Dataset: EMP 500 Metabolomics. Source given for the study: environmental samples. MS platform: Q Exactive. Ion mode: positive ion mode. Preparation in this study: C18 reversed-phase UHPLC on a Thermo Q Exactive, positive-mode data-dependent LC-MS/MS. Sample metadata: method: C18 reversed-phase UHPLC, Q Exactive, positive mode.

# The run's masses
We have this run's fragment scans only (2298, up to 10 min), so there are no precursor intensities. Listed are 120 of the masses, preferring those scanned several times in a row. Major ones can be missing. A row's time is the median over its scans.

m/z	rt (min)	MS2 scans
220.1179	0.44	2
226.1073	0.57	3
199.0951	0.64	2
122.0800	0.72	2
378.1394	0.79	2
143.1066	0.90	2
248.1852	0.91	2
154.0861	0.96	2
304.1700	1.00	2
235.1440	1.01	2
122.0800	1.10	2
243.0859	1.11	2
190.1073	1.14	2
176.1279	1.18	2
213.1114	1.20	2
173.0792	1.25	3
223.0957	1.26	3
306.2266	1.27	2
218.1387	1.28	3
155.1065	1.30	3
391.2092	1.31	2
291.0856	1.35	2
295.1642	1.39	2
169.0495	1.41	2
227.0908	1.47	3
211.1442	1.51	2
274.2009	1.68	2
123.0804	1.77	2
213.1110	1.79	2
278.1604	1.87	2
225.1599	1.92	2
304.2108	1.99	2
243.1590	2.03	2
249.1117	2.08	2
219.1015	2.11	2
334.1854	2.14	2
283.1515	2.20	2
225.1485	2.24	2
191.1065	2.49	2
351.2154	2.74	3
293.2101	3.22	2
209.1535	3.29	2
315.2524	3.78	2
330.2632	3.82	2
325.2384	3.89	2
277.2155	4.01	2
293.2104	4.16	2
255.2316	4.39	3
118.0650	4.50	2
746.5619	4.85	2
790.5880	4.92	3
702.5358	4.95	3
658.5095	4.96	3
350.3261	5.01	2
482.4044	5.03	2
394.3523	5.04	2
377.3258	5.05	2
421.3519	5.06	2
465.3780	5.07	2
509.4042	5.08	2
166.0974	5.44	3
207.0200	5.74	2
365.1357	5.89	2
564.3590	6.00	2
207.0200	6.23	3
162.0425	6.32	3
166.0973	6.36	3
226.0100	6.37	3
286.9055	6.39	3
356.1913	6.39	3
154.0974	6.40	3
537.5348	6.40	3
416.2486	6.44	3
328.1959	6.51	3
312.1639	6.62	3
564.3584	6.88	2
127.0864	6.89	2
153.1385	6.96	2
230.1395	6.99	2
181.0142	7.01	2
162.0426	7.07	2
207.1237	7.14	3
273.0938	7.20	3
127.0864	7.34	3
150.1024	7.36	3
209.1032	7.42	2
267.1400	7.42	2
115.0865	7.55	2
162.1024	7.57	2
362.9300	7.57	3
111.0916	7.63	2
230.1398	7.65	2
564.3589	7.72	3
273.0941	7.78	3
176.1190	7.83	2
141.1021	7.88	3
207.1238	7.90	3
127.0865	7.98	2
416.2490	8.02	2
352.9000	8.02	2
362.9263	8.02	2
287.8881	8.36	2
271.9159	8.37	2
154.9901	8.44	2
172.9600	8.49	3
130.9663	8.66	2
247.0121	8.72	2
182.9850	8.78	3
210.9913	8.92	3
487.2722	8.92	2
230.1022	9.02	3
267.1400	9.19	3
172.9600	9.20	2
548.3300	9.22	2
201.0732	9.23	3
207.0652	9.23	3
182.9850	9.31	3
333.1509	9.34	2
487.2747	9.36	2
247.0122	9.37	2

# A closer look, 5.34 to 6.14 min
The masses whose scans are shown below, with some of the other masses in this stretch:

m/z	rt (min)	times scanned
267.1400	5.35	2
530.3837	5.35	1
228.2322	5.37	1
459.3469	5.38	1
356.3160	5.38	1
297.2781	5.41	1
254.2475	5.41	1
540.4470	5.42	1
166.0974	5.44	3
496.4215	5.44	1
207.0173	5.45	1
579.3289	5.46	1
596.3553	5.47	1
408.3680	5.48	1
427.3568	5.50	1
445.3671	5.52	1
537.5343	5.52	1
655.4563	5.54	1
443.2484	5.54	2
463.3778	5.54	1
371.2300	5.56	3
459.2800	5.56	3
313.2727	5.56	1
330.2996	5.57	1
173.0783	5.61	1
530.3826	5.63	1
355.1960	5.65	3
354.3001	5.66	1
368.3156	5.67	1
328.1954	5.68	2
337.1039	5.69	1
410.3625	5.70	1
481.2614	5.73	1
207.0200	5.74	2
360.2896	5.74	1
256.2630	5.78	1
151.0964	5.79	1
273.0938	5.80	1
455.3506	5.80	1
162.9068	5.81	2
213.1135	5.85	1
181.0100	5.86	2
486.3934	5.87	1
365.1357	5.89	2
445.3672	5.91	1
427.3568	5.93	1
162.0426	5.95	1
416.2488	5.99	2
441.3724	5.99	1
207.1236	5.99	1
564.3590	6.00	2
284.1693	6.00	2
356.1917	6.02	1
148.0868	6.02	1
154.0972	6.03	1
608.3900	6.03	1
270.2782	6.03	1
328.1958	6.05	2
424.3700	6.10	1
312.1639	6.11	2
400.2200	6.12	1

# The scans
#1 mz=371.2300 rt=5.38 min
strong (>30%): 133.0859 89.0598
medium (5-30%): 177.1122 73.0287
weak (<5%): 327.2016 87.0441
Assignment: Assigned ions: 177.1122 C8H17O4+, 133.0859 C6H13O3+, 89.0598 C4H9O2+. [M+H]+ of C16H34O9; probably Octaethylene glycol, OCCOCCOCCOCCOCCOCCOCCOCCO or a near isomer.
Candidates for C16H34O9 [M+H]+, with the chance of each: 46% Octaethylene glycol, OCCOCCOCCOCCOCCOCCOCCOCCO | 54% none of these

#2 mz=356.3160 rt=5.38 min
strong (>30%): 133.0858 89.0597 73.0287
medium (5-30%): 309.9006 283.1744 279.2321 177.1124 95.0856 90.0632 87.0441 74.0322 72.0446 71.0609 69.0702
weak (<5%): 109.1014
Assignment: Best ion formula, uncertain: C21H42NO3+.

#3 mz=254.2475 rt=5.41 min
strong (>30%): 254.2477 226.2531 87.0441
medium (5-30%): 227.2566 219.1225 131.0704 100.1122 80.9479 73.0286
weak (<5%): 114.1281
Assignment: Best ion formula, uncertain: C16H32NO+.

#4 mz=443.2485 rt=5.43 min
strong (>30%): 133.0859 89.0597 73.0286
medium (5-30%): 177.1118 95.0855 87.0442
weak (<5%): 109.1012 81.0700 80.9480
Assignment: C19H39O11+; most likely C19H38O11 as [M+H]+. No structure assigned.
Candidates for C19H38O11 [M+H]+, with the chance of each: 17% O=COCCOCCOCCOCCOCCOCCOCCOCCOCCO (in silico) | 5% O=C(O)CCOCCOCCOCCOCCOCCOCCOCCOCCO | 78% none of these

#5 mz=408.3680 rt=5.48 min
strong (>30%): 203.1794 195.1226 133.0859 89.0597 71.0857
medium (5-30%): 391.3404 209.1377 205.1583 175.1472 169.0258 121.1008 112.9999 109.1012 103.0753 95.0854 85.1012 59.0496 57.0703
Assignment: Peaks explained: 391.3404 C22H47O5+, 203.1794 C15H23+, 195.1226 C8H19O5+, 85.1012 C6H13+, 71.0857 C5H11+, 57.0703 C4H9+. Best ion formula, uncertain: C22H50NO5+.
Candidates for C22H46O5 [M+NH4]+, with the chance of each: 38% 2-[2-[2-(2-tetradecoxyethoxy)ethoxy]ethoxy]ethanol, CCCCCCCCCCCCCCOCCOCCOCCOCCO | 62% none of these

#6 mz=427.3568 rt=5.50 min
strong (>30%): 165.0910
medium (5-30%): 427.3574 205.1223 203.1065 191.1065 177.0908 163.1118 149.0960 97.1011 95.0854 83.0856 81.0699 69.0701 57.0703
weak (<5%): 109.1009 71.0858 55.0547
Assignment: C29H47O2+; most likely C29H46O2 as [M+H]+. No structure assigned. Likely class: Prenol lipids.
Candidates for C29H46O2 [M+H]+, with the chance of each: 49% CC(C)=CCCC(C)=CCCC(C)CCCC1(C)CCc2c(C)c(O)c(C)c(C)c2O1 | 51% none of these

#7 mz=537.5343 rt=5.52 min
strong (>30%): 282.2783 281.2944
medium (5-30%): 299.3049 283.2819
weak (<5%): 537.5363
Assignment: [M+H]+ of C34H68N2O2; a weak lead is N-[2-(hexadecanoylamino)ethyl]hexadecanamide, CCCCCCCCCCCCCCCC(=O)NCCNC(=O)CCCCCCCCCCCCCCC or something close to it. Likely class: Fatty Acyls.

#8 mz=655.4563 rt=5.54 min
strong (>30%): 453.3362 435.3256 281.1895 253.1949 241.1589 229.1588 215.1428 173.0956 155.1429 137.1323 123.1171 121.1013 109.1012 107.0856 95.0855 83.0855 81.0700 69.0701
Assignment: Best ion formula, uncertain: C40H63O7+.

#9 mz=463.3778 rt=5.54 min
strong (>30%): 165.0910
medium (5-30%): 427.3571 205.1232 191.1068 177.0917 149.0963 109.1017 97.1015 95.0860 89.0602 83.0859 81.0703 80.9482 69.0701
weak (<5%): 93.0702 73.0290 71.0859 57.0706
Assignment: [M+H]+ of C29H50O4; a weak lead is Cc1c(C)c2c(c(C)c1O)CCC(C)(CCCC(C)CCCC(C)(O)CCCC(C)(C)O)O2 or something close to it. Likely class: Prenol lipids.
Candidates for C29H50O4 [M+H]+, with the chance of each: 15% Cc1c(C)c2c(c(C)c1O)CCC(C)(CCCC(C)CCCC(C)(O)CCCC(C)(C)O)O2 | 5% Cc1c(C)c2c(c(C)c1O)CCC(C)(CCCC(C)CC(O)CC(C)CCCC(C)(C)O)O2 | 80% none of these

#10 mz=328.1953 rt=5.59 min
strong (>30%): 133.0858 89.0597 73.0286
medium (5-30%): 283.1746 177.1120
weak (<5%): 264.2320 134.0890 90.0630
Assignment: Likely O=COCCOCCOCCOCCOCCOCCO (C13H26O8, [M+NH4]+). Likely class: Carboxylic acids and derivatives.
Candidates for C13H26O8 [M+NH4]+, with the chance of each: 75% O=COCCOCCOCCOCCOCCOCCO | 25% none of these

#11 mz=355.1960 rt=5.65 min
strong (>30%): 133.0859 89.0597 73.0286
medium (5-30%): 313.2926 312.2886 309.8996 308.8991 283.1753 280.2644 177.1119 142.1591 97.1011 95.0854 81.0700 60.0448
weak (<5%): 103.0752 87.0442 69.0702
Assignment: Assigned product ions: 133.0859 C6H13O3+, 89.0597 C4H9O2+, 73.0286 C3H5O2+. C15H31O9+; most likely C15H30O9 as [M+H]+. No structure assigned.
Candidates for C15H30O9 [M+H]+, with the chance of each: 13% O=COCCOCCOCCOCCOCCOCCOCCO (in silico) | 7% O=C(O)CCOCCOCCOCCOCCOCCOCCO | 80% none of these

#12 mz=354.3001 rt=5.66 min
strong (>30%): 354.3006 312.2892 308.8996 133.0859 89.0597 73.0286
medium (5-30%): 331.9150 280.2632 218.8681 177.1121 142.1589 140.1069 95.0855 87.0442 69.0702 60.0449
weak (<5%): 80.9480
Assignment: C21H40NO3+; most likely C21H39NO3 as [M+H]+. No structure assigned. Likely class: Fatty Acyls. A better scan would help confirm this.
Candidates, with the chance of each: 16% methyl 10-acetamido-9-hydroxyoctadecanoate, CCCCCCCCC(NC(C)=O)C(O)CCCCCCCC(=O)OC as [M+H-H2O]+ | 7% CCCCCCCCC1N=C(C)OC1CCCCCCCC(=O)OC as [M+H]+ | 7% methyl 8-[(2S,3R)-1-acetyl-3-octylaziridin-2-yl]octanoate, CCCCCCCCC1C(CCCCCCCC(=O)OC)N1C(C)=O as [M+H]+ | 6% CCCCCCCCC1OC(C)=NC1CCCCCCCC(=O)OC as [M+H]+ | 64% none of these

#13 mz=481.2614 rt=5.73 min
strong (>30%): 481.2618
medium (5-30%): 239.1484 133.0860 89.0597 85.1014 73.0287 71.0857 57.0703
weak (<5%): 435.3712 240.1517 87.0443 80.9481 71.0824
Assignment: Assigned ions: 239.1484 C10H23O6+, 133.0860 C6H13O3+, 89.0597 C4H9O2+, 73.0287 C3H5O2+. Tentatively decaethylene glycol, OCCOCCOCCOCCOCCOCCOCCOCCOCCOCCO (C20H42O11, [M+Na]+).
Candidates for C20H42O11 [M+Na]+, with the chance of each: 67% decaethylene glycol, OCCOCCOCCOCCOCCOCCOCCOCCOCCOCCO | 33% none of these

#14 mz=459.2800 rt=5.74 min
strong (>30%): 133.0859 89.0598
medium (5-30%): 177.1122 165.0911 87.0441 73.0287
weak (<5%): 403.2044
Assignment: Tentatively decaethylene glycol, OCCOCCOCCOCCOCCOCCOCCOCCOCCOCCO (C20H42O11, [M+H]+). Likely class: Organooxygen compounds.
Candidates for C20H42O11 [M+H]+, with the chance of each: 65% decaethylene glycol, OCCOCCOCCOCCOCCOCCOCCOCCOCCOCCO | 35% none of these

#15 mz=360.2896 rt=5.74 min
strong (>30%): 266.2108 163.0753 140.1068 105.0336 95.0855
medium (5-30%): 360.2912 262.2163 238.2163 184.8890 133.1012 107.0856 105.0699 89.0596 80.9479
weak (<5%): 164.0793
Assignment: Best ion formula, uncertain: C23H38NO2+.

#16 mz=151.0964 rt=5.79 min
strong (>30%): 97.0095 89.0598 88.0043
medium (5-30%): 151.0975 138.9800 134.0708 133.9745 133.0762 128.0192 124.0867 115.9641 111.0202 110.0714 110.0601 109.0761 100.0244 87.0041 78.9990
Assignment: Composition C6H15O4+; not identified further. Some main peaks are unassigned, so the spectrum may be mixed.

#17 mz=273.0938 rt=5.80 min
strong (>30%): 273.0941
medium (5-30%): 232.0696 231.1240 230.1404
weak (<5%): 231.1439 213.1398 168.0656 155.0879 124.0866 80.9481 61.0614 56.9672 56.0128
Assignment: Composition C10H18NaO7+; not identified further. This ion alone may not settle the call.

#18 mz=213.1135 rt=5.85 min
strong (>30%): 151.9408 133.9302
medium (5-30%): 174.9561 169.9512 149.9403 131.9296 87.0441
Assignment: Reads as inorganic or metal-containing ion.

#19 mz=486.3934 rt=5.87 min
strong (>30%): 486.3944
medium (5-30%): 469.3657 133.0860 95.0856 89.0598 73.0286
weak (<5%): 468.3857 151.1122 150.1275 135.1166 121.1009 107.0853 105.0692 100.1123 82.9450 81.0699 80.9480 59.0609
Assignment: Best ion formula, uncertain: C31H52NO3+.

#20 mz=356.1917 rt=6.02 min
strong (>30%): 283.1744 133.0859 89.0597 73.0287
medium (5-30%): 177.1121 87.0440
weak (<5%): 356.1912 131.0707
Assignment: C14H30NO9+; most likely C14H26O9 as [M+NH4]+. No structure assigned.
Candidates for C14H26O9 [M+NH4]+, with the chance of each: 34% O=C(O)CCOCCOCCOCCOCCOCCC(=O)O | 6% O=COCCOCCOCCOCCOCCOCCOC=O (in silico) | 60% none of these

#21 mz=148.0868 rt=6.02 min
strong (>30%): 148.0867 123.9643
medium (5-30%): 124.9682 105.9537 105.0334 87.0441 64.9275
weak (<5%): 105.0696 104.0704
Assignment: Best ion formula, uncertain: C8H10N3+. A better scan would help confirm this. Some main peaks are unassigned, so the spectrum may be mixed.

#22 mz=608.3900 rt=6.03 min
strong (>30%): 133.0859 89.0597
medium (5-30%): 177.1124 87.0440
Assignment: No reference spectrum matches. Formula candidates: C32H54N3O8+, score 0.35; C30H59NO9P+, score 0.34. By mass alone: 133.0859 C6H13O3+, 89.0597 C4H9O2+, 87.0440 C4H7O2+.

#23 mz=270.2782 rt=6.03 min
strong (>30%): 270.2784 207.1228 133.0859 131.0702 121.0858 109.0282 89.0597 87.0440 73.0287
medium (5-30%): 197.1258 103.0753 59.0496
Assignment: Best ion formula, uncertain: C17H36NO+. A better scan would help confirm this. Some main peaks are unassigned, so the spectrum may be mixed.

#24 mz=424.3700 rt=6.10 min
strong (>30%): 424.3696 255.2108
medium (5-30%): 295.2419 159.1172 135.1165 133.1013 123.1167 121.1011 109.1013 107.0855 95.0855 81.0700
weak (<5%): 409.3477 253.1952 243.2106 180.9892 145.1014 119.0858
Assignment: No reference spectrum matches. Formula: undetermined. By mass alone: 133.1013 C10H13+, 121.1011 C9H13+, 109.1013 C8H13+, 107.0855 C8H11+, 95.0855 C7H11+.

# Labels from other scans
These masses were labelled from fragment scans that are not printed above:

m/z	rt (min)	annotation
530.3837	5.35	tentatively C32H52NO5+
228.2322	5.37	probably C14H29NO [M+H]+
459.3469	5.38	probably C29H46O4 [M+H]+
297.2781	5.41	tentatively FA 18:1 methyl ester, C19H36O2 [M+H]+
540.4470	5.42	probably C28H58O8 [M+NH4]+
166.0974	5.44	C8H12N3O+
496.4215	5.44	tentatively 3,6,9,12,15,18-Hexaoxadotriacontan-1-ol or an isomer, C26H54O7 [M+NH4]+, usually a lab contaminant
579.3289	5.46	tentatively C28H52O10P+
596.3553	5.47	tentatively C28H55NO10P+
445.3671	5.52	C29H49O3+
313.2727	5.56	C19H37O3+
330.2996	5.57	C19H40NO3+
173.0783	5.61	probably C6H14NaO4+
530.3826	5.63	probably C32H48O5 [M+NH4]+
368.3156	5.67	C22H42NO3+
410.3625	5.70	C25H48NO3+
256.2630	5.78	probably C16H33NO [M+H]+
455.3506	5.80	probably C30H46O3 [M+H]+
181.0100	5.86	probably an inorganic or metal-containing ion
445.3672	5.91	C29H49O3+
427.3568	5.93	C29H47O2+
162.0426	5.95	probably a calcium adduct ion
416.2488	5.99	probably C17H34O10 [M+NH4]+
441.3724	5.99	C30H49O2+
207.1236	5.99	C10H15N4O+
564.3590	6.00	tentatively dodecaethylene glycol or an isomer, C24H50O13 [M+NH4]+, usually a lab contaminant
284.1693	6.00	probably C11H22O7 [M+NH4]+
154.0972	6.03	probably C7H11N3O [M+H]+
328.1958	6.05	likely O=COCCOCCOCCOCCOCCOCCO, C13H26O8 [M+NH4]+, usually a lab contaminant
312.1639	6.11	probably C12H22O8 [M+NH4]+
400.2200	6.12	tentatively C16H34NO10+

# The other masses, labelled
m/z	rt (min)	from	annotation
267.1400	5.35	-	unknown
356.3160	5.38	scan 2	tentatively C21H42NO3+
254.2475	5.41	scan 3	tentatively C16H32NO+
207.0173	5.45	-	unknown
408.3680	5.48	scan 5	tentatively C22H50NO5+
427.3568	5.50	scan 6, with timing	probably [M+H-2H2O]+ of the molecule that gives 463.3778 (C29H50O4)
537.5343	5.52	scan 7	tentatively N-[2-(hexadecanoylamino)ethyl]hexadecanamide or an isomer, C34H68N2O2 [M+H]+, usually a lab contaminant
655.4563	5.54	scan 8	tentatively C40H63O7+
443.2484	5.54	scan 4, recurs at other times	probably C19H38O11 [M+H]+ (perhaps background, or a peak's tail)
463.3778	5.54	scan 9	tentatively Cc1c(C)c2c(c(C)c1O)CCC(C)(CCCC(C)CCCC(C)(O)CCCC(C)(C)O)O2 or an isomer, C29H50O4 [M+H]+
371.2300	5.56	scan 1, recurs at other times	likely Octaethylene glycol or an isomer, C16H34O9 [M+H]+, usually a lab contaminant (perhaps background, or a peak's tail)
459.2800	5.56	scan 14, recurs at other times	tentatively decaethylene glycol, C20H42O11 [M+H]+, usually a lab contaminant (perhaps background, or a peak's tail)
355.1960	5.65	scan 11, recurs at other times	probably C15H30O9 [M+H]+ (perhaps background, or a peak's tail)
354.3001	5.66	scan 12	probably C21H39NO3 [M+H]+
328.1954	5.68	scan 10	likely O=COCCOCCOCCOCCOCCOCCO, C13H26O8 [M+NH4]+, usually a lab contaminant
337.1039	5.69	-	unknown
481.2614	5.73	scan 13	tentatively decaethylene glycol, C20H42O11 [M+Na]+, usually a lab contaminant
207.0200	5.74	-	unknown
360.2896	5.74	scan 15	tentatively C23H38NO2+
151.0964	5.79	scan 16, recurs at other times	probably C6H15O4+ (the spectrum may be mixed) (perhaps background, or a peak's tail)
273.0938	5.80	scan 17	probably C10H18NaO7+
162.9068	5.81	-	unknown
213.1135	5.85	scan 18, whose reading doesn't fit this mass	unknown
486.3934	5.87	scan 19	tentatively C31H52NO3+
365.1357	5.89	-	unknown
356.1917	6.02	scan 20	probably C14H26O9 [M+NH4]+
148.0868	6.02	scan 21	tentatively C8H10N3+ (the spectrum may be mixed)
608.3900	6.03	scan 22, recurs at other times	unknown (perhaps background, or a peak's tail)
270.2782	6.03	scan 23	tentatively C17H36NO+ (the spectrum may be mixed)
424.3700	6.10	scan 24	unknown

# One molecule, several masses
- At 5.54 min, 2 masses probably come from one molecule, tentatively Cc1c(C)c2c(c(C)c1O)CCC(C)(CCCC(C)CCCC(C)(O)CCCC(C)(C)O)O2 or an isomer (C29H50O4): 463.3778 [M+H]+ and 427.3568 [M+H-2H2O]+.